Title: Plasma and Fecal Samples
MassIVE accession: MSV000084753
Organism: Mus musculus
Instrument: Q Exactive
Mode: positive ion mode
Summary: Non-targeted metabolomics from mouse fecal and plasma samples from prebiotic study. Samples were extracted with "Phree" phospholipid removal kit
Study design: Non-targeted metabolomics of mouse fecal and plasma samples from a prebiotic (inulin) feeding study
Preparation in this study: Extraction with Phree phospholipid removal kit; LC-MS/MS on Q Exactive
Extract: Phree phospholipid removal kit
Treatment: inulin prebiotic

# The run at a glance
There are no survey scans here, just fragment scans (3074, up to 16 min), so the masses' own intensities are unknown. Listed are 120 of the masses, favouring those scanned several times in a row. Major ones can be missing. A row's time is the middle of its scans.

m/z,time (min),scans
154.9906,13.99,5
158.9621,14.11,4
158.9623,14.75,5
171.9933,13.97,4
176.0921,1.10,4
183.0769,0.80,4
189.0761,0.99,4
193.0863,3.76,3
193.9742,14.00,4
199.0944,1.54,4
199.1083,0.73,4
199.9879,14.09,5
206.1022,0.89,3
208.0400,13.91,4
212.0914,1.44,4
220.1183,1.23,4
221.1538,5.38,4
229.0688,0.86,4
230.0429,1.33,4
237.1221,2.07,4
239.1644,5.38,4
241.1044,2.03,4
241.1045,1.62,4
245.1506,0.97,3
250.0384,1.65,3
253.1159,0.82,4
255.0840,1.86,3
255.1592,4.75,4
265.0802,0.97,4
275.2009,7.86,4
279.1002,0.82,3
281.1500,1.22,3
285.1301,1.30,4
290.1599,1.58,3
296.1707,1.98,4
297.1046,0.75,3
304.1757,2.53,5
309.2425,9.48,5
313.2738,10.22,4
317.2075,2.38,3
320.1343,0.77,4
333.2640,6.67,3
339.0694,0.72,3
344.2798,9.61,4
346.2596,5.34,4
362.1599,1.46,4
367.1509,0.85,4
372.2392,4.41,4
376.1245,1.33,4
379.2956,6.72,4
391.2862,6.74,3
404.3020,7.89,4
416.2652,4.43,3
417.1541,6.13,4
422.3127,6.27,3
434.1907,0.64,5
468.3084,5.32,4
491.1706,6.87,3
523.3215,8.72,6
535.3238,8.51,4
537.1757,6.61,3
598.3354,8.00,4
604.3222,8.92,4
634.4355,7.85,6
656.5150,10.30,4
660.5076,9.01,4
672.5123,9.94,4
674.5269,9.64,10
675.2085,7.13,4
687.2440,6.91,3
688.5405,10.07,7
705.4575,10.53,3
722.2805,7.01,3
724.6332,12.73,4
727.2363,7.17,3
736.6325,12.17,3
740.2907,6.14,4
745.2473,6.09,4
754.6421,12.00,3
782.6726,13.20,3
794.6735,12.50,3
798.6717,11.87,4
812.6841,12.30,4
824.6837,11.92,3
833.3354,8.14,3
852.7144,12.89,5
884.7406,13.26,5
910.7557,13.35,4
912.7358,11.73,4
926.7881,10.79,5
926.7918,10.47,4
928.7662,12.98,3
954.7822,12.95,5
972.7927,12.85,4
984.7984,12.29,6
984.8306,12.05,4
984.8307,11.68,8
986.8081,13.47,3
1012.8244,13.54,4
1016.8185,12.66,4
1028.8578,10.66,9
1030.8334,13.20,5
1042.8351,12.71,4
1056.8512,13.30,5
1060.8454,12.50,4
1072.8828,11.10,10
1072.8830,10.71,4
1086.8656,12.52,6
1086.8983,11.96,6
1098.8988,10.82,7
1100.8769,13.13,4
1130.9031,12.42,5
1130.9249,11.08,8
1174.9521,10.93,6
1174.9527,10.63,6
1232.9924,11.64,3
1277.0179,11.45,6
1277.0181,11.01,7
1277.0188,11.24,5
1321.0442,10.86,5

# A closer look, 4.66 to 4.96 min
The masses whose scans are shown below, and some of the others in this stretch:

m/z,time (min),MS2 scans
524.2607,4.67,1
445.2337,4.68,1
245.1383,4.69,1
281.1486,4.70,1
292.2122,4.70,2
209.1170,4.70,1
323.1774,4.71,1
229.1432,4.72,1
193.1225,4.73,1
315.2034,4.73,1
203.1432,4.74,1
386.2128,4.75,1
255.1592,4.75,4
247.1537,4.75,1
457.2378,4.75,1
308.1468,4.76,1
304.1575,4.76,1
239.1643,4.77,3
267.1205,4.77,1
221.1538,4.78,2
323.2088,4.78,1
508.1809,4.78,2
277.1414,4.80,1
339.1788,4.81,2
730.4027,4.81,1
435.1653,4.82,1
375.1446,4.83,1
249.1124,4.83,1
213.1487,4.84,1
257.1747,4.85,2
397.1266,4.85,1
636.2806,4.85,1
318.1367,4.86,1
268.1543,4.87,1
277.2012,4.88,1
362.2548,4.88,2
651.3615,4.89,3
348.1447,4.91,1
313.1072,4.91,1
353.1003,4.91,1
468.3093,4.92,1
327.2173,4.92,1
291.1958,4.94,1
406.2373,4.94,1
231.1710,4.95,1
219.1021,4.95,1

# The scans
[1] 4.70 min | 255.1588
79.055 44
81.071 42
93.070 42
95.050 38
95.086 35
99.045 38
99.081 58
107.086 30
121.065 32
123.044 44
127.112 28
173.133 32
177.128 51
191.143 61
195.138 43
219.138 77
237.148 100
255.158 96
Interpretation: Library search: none. No formula scored well. Precursor loses H2O to 237.148, 2 H2O to 219.138, C2H4O2 to 195.138, CH2O2 + H2O to 191.143. Fragments with one fitting formula: 127.112 C8H15O+, 123.044 C7H7O2+, 121.065 C8H9O+, 107.086 C8H11+, 99.081 C6H11O+, 99.045 C5H7O2+, 95.086 C7H11+, 95.050 C6H7O+, 93.070 C7H9+, 81.071 C6H9+, 79.055 C6H7+.

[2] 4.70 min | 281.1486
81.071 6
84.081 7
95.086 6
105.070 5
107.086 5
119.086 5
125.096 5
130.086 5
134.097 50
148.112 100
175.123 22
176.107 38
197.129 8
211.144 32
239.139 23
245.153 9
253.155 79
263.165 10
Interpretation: Ion C14H21N2O4+, likely [M+H]+ of C14H20N2O4; structure open. Confidence 0.78.
Assigned peaks:
- 81.071 = C6H9+
- 84.081 = C5H10N+
- 95.086 = C7H11+
- 105.070 = C8H9+
- 107.086 = C8H11+
- 119.086 = C9H11+
- 125.096 = C8H13O+
- 130.086 = C6H12NO2+
- 134.097 = C9H12N+
- 148.112 = C10H14N+
- 175.123 = C11H15N2+
- 176.107 = C11H14NO+
- 197.129 = C10H17N2O2+ (loss of C4H4O2)
- 211.144 = C11H19N2O2+ (loss of C3H2O2)
- 239.139 = C12H19N2O3+ (loss of C2H2O)
- 253.155 = C13H21N2O3+ (loss of CO)
Ranked candidates for C14H20N2O4 [M+H]+:
- 17% CC(=O)NC(CCCCn1c(C)ccc1C=O)C(=O)O (in silico)
- 83% not listed

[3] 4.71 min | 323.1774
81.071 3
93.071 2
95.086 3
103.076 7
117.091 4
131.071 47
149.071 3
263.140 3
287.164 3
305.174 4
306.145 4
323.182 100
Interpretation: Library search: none. No formula scored well. Fragments with one fitting formula: 117.091 C6H13O2+, 103.076 C5H11O2+, 95.086 C7H11+, 81.071 C6H9+.

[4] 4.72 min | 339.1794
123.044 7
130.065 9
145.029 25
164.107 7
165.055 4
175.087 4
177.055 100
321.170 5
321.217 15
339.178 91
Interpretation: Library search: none. Formula candidates: C18H27O6+ 0.45; C12H28N4O5P+ 0.08. Fragments with one fitting formula: 130.065 C9H8N+, 123.044 C7H7O2+.

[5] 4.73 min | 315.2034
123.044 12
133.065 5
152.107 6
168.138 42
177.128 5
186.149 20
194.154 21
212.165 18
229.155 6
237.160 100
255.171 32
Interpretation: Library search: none. Formula candidates: C14H27N4O4+ 0.34. Fragments with one fitting formula: 123.044 C7H7O2+.

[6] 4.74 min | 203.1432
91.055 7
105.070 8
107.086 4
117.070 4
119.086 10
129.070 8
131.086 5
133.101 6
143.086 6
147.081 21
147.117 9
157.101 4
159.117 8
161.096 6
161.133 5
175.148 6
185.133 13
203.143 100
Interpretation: The ion is C14H19O+. Confidence 1.00.
Assigned peaks:
- 91.055 = C7H7+
- 105.070 = C8H9+ (loss of C6H10O)
- 107.086 = C8H11+ (loss of C6H8O)
- 117.070 = C9H9+ (loss of C5H10O)
- 119.086 = C9H11+ (loss of C5H8O)
- 129.070 = C10H9+ (loss of C4H10O)
- 131.086 = C10H11+ (loss of C4H8O)
- 133.101 = C10H13+ (loss of C4H6O)
- 143.086 = C11H11+ (loss of C3H8O)
- 147.081 = C10H11O+ (loss of C4H8)
- 147.117 = C11H15+ (loss of C3H4O)
- 157.101 = C12H13+ (loss of C2H6O)
- 159.117 = C12H15+ (loss of C2H4O)
- 161.096 = C11H13O+ (loss of C3H6)
- 161.133 = C12H17+ (loss of C2H2O)
- 175.148 = C13H19+ (loss of CO)
- 185.133 = C14H17+ (loss of H2O)
- 203.143 = precursor

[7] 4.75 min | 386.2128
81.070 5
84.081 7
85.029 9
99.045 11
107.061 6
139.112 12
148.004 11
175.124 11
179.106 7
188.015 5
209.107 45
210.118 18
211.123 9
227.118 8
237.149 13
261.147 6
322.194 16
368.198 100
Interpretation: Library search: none. No formula scored well. Fragments with one fitting formula: 107.061 C6H7N2+, 99.045 C5H7O2+, 85.029 C4H5O2+, 84.081 C5H10N+, 81.070 C6H9+.

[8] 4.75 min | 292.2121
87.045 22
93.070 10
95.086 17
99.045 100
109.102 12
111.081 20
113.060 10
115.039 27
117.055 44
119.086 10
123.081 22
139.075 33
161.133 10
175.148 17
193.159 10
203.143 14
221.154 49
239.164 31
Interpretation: Tentatively the lipid FA 14:1;O3 (C14H26O5, [M+NH4]+). Confidence 0.70.
Assigned peaks:
- 87.045 = C4H7O2+
- 93.070 = C7H9+
- 95.086 = C7H11+
- 99.045 = C5H7O2+
- 109.102 = C8H13+
- 111.081 = C7H11O+
- 113.060 = C6H9O2+
- 115.039 = C5H7O3+
- 117.055 = C5H9O3+
- 119.086 = C9H11+
- 123.081 = C8H11O+
- 139.075 = C8H11O2+
- 161.133 = C12H17+
- 175.148 = C13H19+
- 193.159 = C13H21O+
- 203.143 = C14H19O+
- 221.154 = C14H21O2+
- 239.164 = C14H23O3+ (loss of 2 H2O + NH3)

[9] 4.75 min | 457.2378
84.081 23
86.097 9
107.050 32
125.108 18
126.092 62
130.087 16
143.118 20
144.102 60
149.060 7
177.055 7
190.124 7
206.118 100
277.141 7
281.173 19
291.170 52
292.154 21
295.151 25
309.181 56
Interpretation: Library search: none. Formula candidates: C18H37N2O11+ 0.25. Fragments with one fitting formula: 144.102 C7H14NO2+, 130.087 C6H12NO2+, 126.092 C7H12NO+, 125.108 C7H13N2+, 107.050 C7H7O+, 86.097 C5H12N+, 84.081 C5H10N+. Commonly read as 84.081 (lysine or pipecolate immonium), though other structures fit.

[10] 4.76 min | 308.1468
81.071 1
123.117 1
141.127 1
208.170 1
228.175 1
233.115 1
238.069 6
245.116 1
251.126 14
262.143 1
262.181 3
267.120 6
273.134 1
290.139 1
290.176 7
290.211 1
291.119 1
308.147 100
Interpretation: Tentative composition C14H23NNaO5+. Confidence 0.73.
Assigned peaks:
- 81.071 = C6H9+
- 123.117 = C9H15+
- 141.127 = C9H17O+
- 233.115 = C12H18NaO3+ (loss of C2H5NO2)
- 238.069 = C9H13NNaO5+ (loss of C5H10)
- 245.116 = C13H18NaO3+ (loss of CH5NO2)
- 251.126 = C12H20NaO4+ (loss of C2H3NO)
- 262.143 = C13H21NNaO3+ (loss of CH2O2)
- 267.120 = C12H20NaO5+ (loss of C2H3N)
- 308.147 = precursor

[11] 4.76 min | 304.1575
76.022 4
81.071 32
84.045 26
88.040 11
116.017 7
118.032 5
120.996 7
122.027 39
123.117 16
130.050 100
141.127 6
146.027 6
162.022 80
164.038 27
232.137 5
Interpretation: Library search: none. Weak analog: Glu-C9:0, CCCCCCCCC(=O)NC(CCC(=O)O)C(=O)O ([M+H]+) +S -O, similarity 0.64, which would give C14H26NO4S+. Formula candidates: C14H26NO4S+ 0.82. The first would be C14H25NO4S as [M+H]+. If C14H26NO4S+: assigned ions: 232.137 C11H22NO2S+, 164.038 C5H10NO3S+, 162.022 C5H8NO3S+, 146.027 C5H8NO2S+, 141.127 C9H17O+, 130.050 C5H8NO3+, 123.117 C9H15+, 122.027 C3H8NO2S+, 120.996 C3H5O3S+, 118.032 C4H8NOS+, 116.017 C4H6NOS+, 88.040 C3H6NO2+, 84.045 C4H6NO+, 81.071 C6H9+, 76.022 C2H6NS+.

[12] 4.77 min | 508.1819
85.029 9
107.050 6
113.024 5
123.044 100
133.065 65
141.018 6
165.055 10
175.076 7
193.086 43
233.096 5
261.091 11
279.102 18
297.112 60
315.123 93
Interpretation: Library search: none. Formula candidates: C24H30NO11+ 0.85. The first would be C24H26O11 as [M+NH4]+. If C24H30NO11+: fragment formulas: 315.123 C18H19O5+, 297.112 C18H17O4+, 279.102 C18H15O3+, 261.091 C18H13O2+, 233.096 C17H13O+, 193.086 C11H13O3+, 175.076 C11H11O2+, 165.055 C9H9O3+, 141.018 C6H5O4+, 133.065 C9H9O+, 123.044 C7H7O2+, 113.024 C5H5O3+, 107.050 C7H7O+, 85.029 C4H5O2+.

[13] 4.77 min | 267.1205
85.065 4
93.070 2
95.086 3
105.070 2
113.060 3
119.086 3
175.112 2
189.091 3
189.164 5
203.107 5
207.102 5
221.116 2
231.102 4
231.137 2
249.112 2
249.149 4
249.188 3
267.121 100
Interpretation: Tentative composition C12H20NaO5+. Confidence 0.53.
Assigned peaks:
- 85.065 = C5H9O+
- 93.070 = C7H9+
- 95.086 = C7H11+
- 105.070 = C8H9+
- 113.060 = C6H9O2+
- 119.086 = C9H11+
- 175.112 = C12H15O+
- 189.091 = C12H13O2+
- 207.102 = C12H15O3+
- 221.116 = C11H18NaO3+ (loss of CH2O2)
- 267.121 = precursor

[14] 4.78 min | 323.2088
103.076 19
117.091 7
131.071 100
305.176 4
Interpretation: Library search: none. No formula scored well. Fragments with one fitting formula: 131.071 C6H11O3+, 117.091 C6H13O2+, 103.076 C5H11O2+.

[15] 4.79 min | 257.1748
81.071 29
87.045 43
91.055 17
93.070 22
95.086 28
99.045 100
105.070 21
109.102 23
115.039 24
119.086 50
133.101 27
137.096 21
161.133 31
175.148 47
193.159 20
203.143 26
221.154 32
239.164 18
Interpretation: The ion is C14H25O4+. This scan alone may not settle the call. Confidence 0.97.
Assigned peaks:
- 81.071 = C6H9+
- 87.045 = C4H7O2+
- 91.055 = C7H7+
- 93.070 = C7H9+
- 95.086 = C7H11+
- 99.045 = C5H7O2+
- 105.070 = C8H9+
- 109.102 = C8H13+
- 115.039 = C5H7O3+
- 119.086 = C9H11+
- 133.101 = C10H13+
- 137.096 = C9H13O+
- 161.133 = C12H17+
- 175.148 = C13H19+
- 193.159 = C13H21O+ (loss of CH2O2 + H2O)
- 203.143 = C14H19O+ (loss of 3 H2O)
- 221.154 = C14H21O2+ (loss of 2 H2O)
- 239.164 = C14H23O3+ (loss of H2O)

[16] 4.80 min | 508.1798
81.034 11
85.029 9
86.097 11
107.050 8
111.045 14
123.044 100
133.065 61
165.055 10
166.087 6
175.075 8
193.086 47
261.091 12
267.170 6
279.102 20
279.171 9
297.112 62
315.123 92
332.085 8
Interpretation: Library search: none. Formula candidates: C19H30N3O13+ 0.11. Fragments with one fitting formula: 123.044 C7H7O2+, 111.045 C6H7O2+, 107.050 C7H7O+, 86.097 C5H12N+, 85.029 C4H5O2+, 81.034 C5H5O+.

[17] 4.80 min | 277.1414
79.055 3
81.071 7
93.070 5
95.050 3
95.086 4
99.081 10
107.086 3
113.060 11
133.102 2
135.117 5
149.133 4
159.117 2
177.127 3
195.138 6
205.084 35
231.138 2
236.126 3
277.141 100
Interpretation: Tentative composition C14H22NaO4+. Confidence 0.83.
Assigned peaks:
- 79.055 = C6H7+
- 81.071 = C6H9+
- 93.070 = C7H9+
- 95.050 = C6H7O+
- 95.086 = C7H11+
- 99.081 = C6H11O+
- 107.086 = C8H11+
- 113.060 = C6H9O2+
- 133.102 = C10H13+
- 135.117 = C10H15+
- 149.133 = C11H17+
- 159.117 = C12H15+
- 177.127 = C12H17O+
- 195.138 = C12H19O2+ (loss of C2H3NaO2)
- 205.084 = C10H14NaO3+ (loss of C4H8O)
- 277.141 = precursor

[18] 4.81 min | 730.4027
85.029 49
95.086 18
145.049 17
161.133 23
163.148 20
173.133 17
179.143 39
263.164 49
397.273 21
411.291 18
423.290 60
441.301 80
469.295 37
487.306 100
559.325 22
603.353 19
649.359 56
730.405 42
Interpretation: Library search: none. No formula scored well. Fragments with one fitting formula: 173.133 C13H17+, 163.148 C12H19+, 161.133 C12H17+, 95.086 C7H11+, 85.029 C4H5O2+.

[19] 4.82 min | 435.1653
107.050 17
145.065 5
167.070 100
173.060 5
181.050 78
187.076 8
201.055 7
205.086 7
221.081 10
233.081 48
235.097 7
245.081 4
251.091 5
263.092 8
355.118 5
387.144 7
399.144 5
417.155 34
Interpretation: Ion C22H27O9+, likely [M+H]+ of C22H26O9; structure open. Confidence 1.00.
Assigned peaks:
- 107.050 = C7H7O+
- 145.065 = C10H9O+
- 167.070 = C9H11O3+
- 173.060 = C11H9O2+
- 181.050 = C9H9O4+
- 187.076 = C12H11O2+
- 201.055 = C12H9O3+
- 205.086 = C12H13O3+
- 221.081 = C12H13O4+
- 233.081 = C13H13O4+
- 235.097 = C13H15O4+
- 245.081 = C14H13O4+
- 251.091 = C13H15O5+
- 263.092 = C14H15O5+
- 355.118 = C20H19O6+
- 387.144 = C21H23O7+ (loss of CH4O2)
- 399.144 = C22H23O7+ (loss of 2 H2O)
- 417.155 = C22H25O8+ (loss of H2O)
Ranked candidates for C22H26O9 [M+H]+:
- 45% Ciwujiatone, COc1cc(C(=O)C2COC(c3cc(OC)c(O)c(OC)c3)C2CO)cc(OC)c1O
- 3% COc1cc(C2OCC3C2COC3(O)c2cc(OC)c(O)c(OC)c2)cc(OC)c1O (in silico)
- 52% not listed

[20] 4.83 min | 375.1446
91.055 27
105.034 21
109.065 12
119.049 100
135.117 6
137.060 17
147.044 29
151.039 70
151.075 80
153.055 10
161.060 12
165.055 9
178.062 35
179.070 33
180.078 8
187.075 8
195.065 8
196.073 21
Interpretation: Ion C20H23O7+, likely [M+H]+ of C20H22O7; structure open. Confidence 0.88.
Assigned peaks:
- 91.055 = C7H7+
- 105.034 = C7H5O+
- 109.065 = C7H9O+
- 119.049 = C8H7O+
- 135.117 = C10H15+
- 137.060 = C8H9O2+
- 147.044 = C9H7O2+
- 151.039 = C8H7O3+
- 151.075 = C9H11O2+
- 153.055 = C8H9O3+
- 161.060 = C10H9O2+
- 165.055 = C9H9O3+
- 178.062 = C10H10O3+•
- 179.070 = C10H11O3+
- 187.075 = C12H11O2+
- 195.065 = C10H11O4+
- 196.073 = C10H12O4+•

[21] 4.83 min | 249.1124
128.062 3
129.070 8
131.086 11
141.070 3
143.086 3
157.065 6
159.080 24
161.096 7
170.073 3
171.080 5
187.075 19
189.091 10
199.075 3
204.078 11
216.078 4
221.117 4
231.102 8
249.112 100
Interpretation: The ion is C14H17O4+. Confidence 1.00.
Assigned peaks:
- 128.062 = C10H8+•
- 129.070 = C10H9+
- 131.086 = C10H11+
- 141.070 = C11H9+
- 143.086 = C11H11+
- 157.065 = C11H9O+ (loss of C3H8O3)
- 159.080 = C11H11O+ (loss of C3H6O3)
- 161.096 = C11H13O+ (loss of C3H4O3)
- 170.073 = C12H10O+•
- 171.080 = C12H11O+ (loss of C2H6O3)
- 187.075 = C12H11O2+ (loss of C2H6O2)
- 189.091 = C12H13O2+ (loss of C2H4O2)
- 199.075 = C13H11O2+
- 204.078 = C12H12O3+•
- 216.078 = C13H12O3+•
- 221.117 = C13H17O3+ (loss of CO)
- 231.102 = C14H15O3+ (loss of H2O)
- 249.112 = precursor

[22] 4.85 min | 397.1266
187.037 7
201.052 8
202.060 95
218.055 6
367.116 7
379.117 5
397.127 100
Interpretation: Comes out with scan 20, and the two masses fit one molecule, C20H22O7, as [M+H]+ there and [M+Na]+ here. That would make the ion C20H22NaO7+.
Assigned peaks:
- 187.037 = C9H8NaO3+
- 201.052 = C10H10NaO3+
- 202.060 = C10H11NaO3+•
- 367.116 = C19H20NaO6+ (loss of CH2O)
- 379.117 = C20H20NaO6+ (loss of H2O)
- 397.127 = precursor
Ranked candidates for C20H22O7 [M+Na]+:
- 20% COc1cc(C(=O)C(CO)Oc2ccc(C=CCO)cc2OC)ccc1O (in silico)
- 80% not listed

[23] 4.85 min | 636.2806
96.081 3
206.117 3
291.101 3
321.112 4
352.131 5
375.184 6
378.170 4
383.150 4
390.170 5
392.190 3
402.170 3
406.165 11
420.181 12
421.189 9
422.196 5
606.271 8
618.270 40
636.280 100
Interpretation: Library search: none. Formula candidates: C35H42NO10+ 0.76. If C35H42NO10+: assigned product ions: 618.270 C35H40NO9+, 606.271 C34H40NO9+, 422.196 C25H28NO5+, 420.181 C25H26NO5+, 406.165 C24H24NO5+, 402.170 C25H24NO4+, 390.170 C24H24NO4+, 383.150 C22H23O6+, 378.170 C23H24NO4+, 321.112 C20H17O4+, 291.101 C19H15O3+, 206.117 C12H16NO2+, 96.081 C6H10N+. Precursor loses H2O to 618.270, CH2O to 606.271.

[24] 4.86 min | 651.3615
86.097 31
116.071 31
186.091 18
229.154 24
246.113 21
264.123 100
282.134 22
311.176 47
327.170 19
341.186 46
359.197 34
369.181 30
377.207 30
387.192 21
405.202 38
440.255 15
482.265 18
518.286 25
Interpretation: Ion C32H51N4O10+, likely [M+H]+ of C32H50N4O10; structure open. Confidence 0.88. Likely class: Carboxylic acids and derivatives.
Assigned peaks:
- 86.097 = C5H12N+
- 116.071 = C5H10NO2+
- 186.091 = C12H12NO+
- 229.154 = C11H21N2O3+
- 246.113 = C14H16NO3+
- 264.123 = C14H18NO4+
- 282.134 = C14H20NO5+
- 311.176 = C19H23N2O2+
- 327.170 = C19H23N2O3+
- 341.186 = C20H25N2O3+
- 359.197 = C20H27N2O4+
- 369.181 = C21H25N2O4+
- 377.207 = C20H29N2O5+
- 387.192 = C21H27N2O5+
- 405.202 = C21H29N2O6+
- 440.255 = C25H34N3O4+
- 518.286 = C27H40N3O7+

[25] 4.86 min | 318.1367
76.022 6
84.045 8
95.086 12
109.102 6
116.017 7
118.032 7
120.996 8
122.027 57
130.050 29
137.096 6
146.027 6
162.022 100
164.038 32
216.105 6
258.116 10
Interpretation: Tentative composition C14H24NO5S+. Confidence 0.53.
Assigned peaks:
- 76.022 = C2H6NS+
- 84.045 = C4H6NO+
- 95.086 = C7H11+
- 109.102 = C8H13+
- 116.017 = C4H6NOS+
- 118.032 = C4H8NOS+
- 120.996 = C3H5O3S+
- 122.027 = C3H8NO2S+
- 130.050 = C5H8NO3+
- 137.096 = C9H13O+
- 146.027 = C5H8NO2S+
- 162.022 = C5H8NO3S+
- 164.038 = C5H10NO3S+
- 216.105 = C10H18NO2S+
- 258.116 = C12H20NO3S+ (loss of C2H4O2)

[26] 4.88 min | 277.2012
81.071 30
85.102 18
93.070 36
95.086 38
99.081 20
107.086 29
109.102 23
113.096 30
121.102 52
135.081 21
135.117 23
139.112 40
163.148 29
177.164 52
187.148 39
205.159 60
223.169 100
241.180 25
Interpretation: Ion C14H29O5+, likely [M+H]+ of C14H28O5; structure open. Confidence 0.97.
Assigned peaks:
- 81.071 = C6H9+
- 85.102 = C6H13+
- 93.070 = C7H9+
- 95.086 = C7H11+
- 99.081 = C6H11O+
- 107.086 = C8H11+
- 109.102 = C8H13+
- 113.096 = C7H13O+
- 121.102 = C9H13+
- 135.081 = C9H11O+
- 135.117 = C10H15+
- 139.112 = C9H15O+
- 163.148 = C12H19+
- 177.164 = C13H21+
- 187.148 = C14H19+
- 205.159 = C14H21O+
- 223.169 = C14H23O2+ (loss of 3 H2O)
- 241.180 = C14H25O3+ (loss of 2 H2O)

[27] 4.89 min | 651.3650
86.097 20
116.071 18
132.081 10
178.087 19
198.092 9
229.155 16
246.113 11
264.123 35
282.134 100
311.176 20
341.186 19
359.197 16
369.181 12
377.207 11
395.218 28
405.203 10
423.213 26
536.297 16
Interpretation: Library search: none. No formula scored well. Fragments with one fitting formula: 132.081 C9H10N+, 116.071 C5H10NO2+, 86.097 C5H12N+. Commonly read as 86.097 (leucine or isoleucine immonium), though other structures fit.

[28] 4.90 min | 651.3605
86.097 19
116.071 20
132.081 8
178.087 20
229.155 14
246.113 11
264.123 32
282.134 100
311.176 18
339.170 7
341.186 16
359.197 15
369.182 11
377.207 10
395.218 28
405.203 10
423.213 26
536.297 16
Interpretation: Ion C32H51N4O10+, likely [M+H]+ of C32H50N4O10; structure open. This scan alone may not settle the call. Confidence 0.82.
Assigned peaks:
- 86.097 = C5H12N+
- 116.071 = C5H10NO2+
- 132.081 = C9H10N+
- 178.087 = C10H12NO2+
- 229.155 = C11H21N2O3+
- 246.113 = C14H16NO3+
- 264.123 = C14H18NO4+
- 282.134 = C14H20NO5+
- 311.176 = C19H23N2O2+
- 339.170 = C20H23N2O3+
- 341.186 = C20H25N2O3+
- 359.197 = C20H27N2O4+
- 369.182 = C21H25N2O4+
- 377.207 = C20H29N2O5+
- 395.218 = C20H31N2O6+
- 405.203 = C21H29N2O6+
- 423.213 = C21H31N2O7+
- 536.297 = C27H42N3O8+

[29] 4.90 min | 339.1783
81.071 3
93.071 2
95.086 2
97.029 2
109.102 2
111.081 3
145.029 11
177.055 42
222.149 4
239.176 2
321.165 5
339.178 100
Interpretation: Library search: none. No formula scored well. Fragments with one fitting formula: 111.081 C7H11O+, 95.086 C7H11+, 81.071 C6H9+.

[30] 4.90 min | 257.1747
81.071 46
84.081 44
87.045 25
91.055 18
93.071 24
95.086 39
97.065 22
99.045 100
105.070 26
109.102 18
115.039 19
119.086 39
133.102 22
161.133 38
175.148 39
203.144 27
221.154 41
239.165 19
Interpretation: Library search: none. No formula scored well. Precursor loses H2O to 239.165, 2 H2O to 221.154, 3 H2O to 203.144. Fragments with one fitting formula: 115.039 C5H7O3+, 109.102 C8H13+, 99.045 C5H7O2+, 97.065 C6H9O+, 95.086 C7H11+, 93.071 C7H9+, 87.045 C4H7O2+, 84.081 C5H10N+, 81.071 C6H9+. Commonly read as 84.081 (lysine or pipecolate immonium), though other structures fit.

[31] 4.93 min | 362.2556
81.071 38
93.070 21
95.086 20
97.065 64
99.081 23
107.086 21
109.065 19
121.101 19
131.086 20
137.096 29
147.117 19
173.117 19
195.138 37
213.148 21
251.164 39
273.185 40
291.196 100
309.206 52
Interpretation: Ion C18H36NO6+, likely [M+NH4]+ of C18H32O6; structure open. Confidence 0.97.
Assigned peaks:
- 81.071 = C6H9+
- 93.070 = C7H9+
- 95.086 = C7H11+
- 97.065 = C6H9O+
- 99.081 = C6H11O+
- 107.086 = C8H11+
- 109.065 = C7H9O+
- 121.101 = C9H13+
- 131.086 = C10H11+
- 137.096 = C9H13O+
- 147.117 = C11H15+
- 173.117 = C9H17O3+
- 195.138 = C12H19O2+
- 213.148 = C12H21O3+
- 251.164 = C15H23O3+
- 273.185 = C18H25O2+
- 291.196 = C18H27O3+
- 309.206 = C18H29O4+ (loss of 2 H2O + NH3)
Ranked candidates for C18H32O6 [M+NH4]+:
- 6% delta10-13-PhytoF, CCC1OC(C(O)C=CC(O)CCCCCCCC(=O)O)CC1O
- 6% delta14-10-PhytoF, CCC(O)C=CC1OC(C(O)CCCCCCCC(=O)O)CC1O
- 5% delta14-9-PhytoF, CCC(O)C=CC(O)C1CC(O)C(CCCCCCCC(=O)O)O1
- 4% FA 18:2+4O, CCC(O)C1CC(O)C(C=CC(O)CCCCCCCC(=O)O)O1
- 79% not listed

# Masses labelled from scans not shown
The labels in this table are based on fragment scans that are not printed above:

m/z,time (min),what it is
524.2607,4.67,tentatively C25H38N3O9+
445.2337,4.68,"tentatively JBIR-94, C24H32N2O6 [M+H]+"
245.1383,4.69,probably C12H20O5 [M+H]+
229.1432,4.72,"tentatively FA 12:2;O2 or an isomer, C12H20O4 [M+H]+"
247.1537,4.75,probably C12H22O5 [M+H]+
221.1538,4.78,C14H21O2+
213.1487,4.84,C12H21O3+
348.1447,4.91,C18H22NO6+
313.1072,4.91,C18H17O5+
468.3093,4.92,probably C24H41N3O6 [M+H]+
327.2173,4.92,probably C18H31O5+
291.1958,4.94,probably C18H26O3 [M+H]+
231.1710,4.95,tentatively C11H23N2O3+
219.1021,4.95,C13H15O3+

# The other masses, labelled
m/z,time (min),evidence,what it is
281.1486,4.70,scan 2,probably C14H20N2O4 [M+H]+
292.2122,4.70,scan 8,"tentatively FA 14:1;O3, C14H26O5 [M+NH4]+"
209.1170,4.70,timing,probably [M+H-2H2O]+ of the molecule that gives 245.1383 (C12H20O5)
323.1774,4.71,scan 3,unassigned
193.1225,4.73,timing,probably [M+H-2H2O]+ of the molecule that gives 229.1432 (tentatively FA 12:2;O2 or an isomer)
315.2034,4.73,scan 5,unassigned
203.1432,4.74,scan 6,C14H19O+
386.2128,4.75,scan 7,unassigned
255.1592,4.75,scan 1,unassigned
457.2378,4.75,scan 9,unassigned
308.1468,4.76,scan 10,tentatively C14H23NNaO5+
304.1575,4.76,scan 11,unassigned
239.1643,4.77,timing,probably [M+H-2H2O]+ of the molecule that gives 292.2122 (tentatively FA 14:1;O3)
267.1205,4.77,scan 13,tentatively C12H20NaO5+
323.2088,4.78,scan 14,unassigned
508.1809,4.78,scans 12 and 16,unassigned
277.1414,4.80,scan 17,tentatively C14H22NaO4+
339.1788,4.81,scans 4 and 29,unassigned
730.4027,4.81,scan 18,unassigned
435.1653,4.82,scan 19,probably C22H26O9 [M+H]+
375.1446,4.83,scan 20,probably C20H22O7 [M+H]+
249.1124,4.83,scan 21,C14H17O4+
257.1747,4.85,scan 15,probably C14H25O4+
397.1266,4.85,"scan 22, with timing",probably [M+Na]+ of the molecule that gives 375.1446 (C20H22O7)
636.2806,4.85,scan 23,unassigned
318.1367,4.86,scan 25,tentatively C14H24NO5S+
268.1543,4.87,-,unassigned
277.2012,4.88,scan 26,probably C14H28O5 [M+H]+
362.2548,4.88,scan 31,probably C18H32O6 [M+NH4]+
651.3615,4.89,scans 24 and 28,probably C32H50N4O10 [M+H]+
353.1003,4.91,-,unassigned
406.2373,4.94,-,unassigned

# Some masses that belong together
- At 4.69 min, 2 masses probably come from one molecule, C12H20O5: 245.1383 [M+H]+ and 209.1170 [M+H-2H2O]+.
- At 4.70 min, 2 masses probably come from one molecule, tentatively FA 14:1;O3 (C14H26O5): 292.2122 [M+NH4]+ and 239.1643 [M+H-2H2O]+.
- At 4.72 min, 2 masses probably come from one molecule, tentatively FA 12:2;O2 or an isomer (C12H20O4): 229.1432 [M+H]+ and 193.1225 [M+H-2H2O]+.
- At 4.83 min, 2 masses probably come from one molecule, C20H22O7: 375.1446 [M+H]+ and 397.1266 [M+Na]+.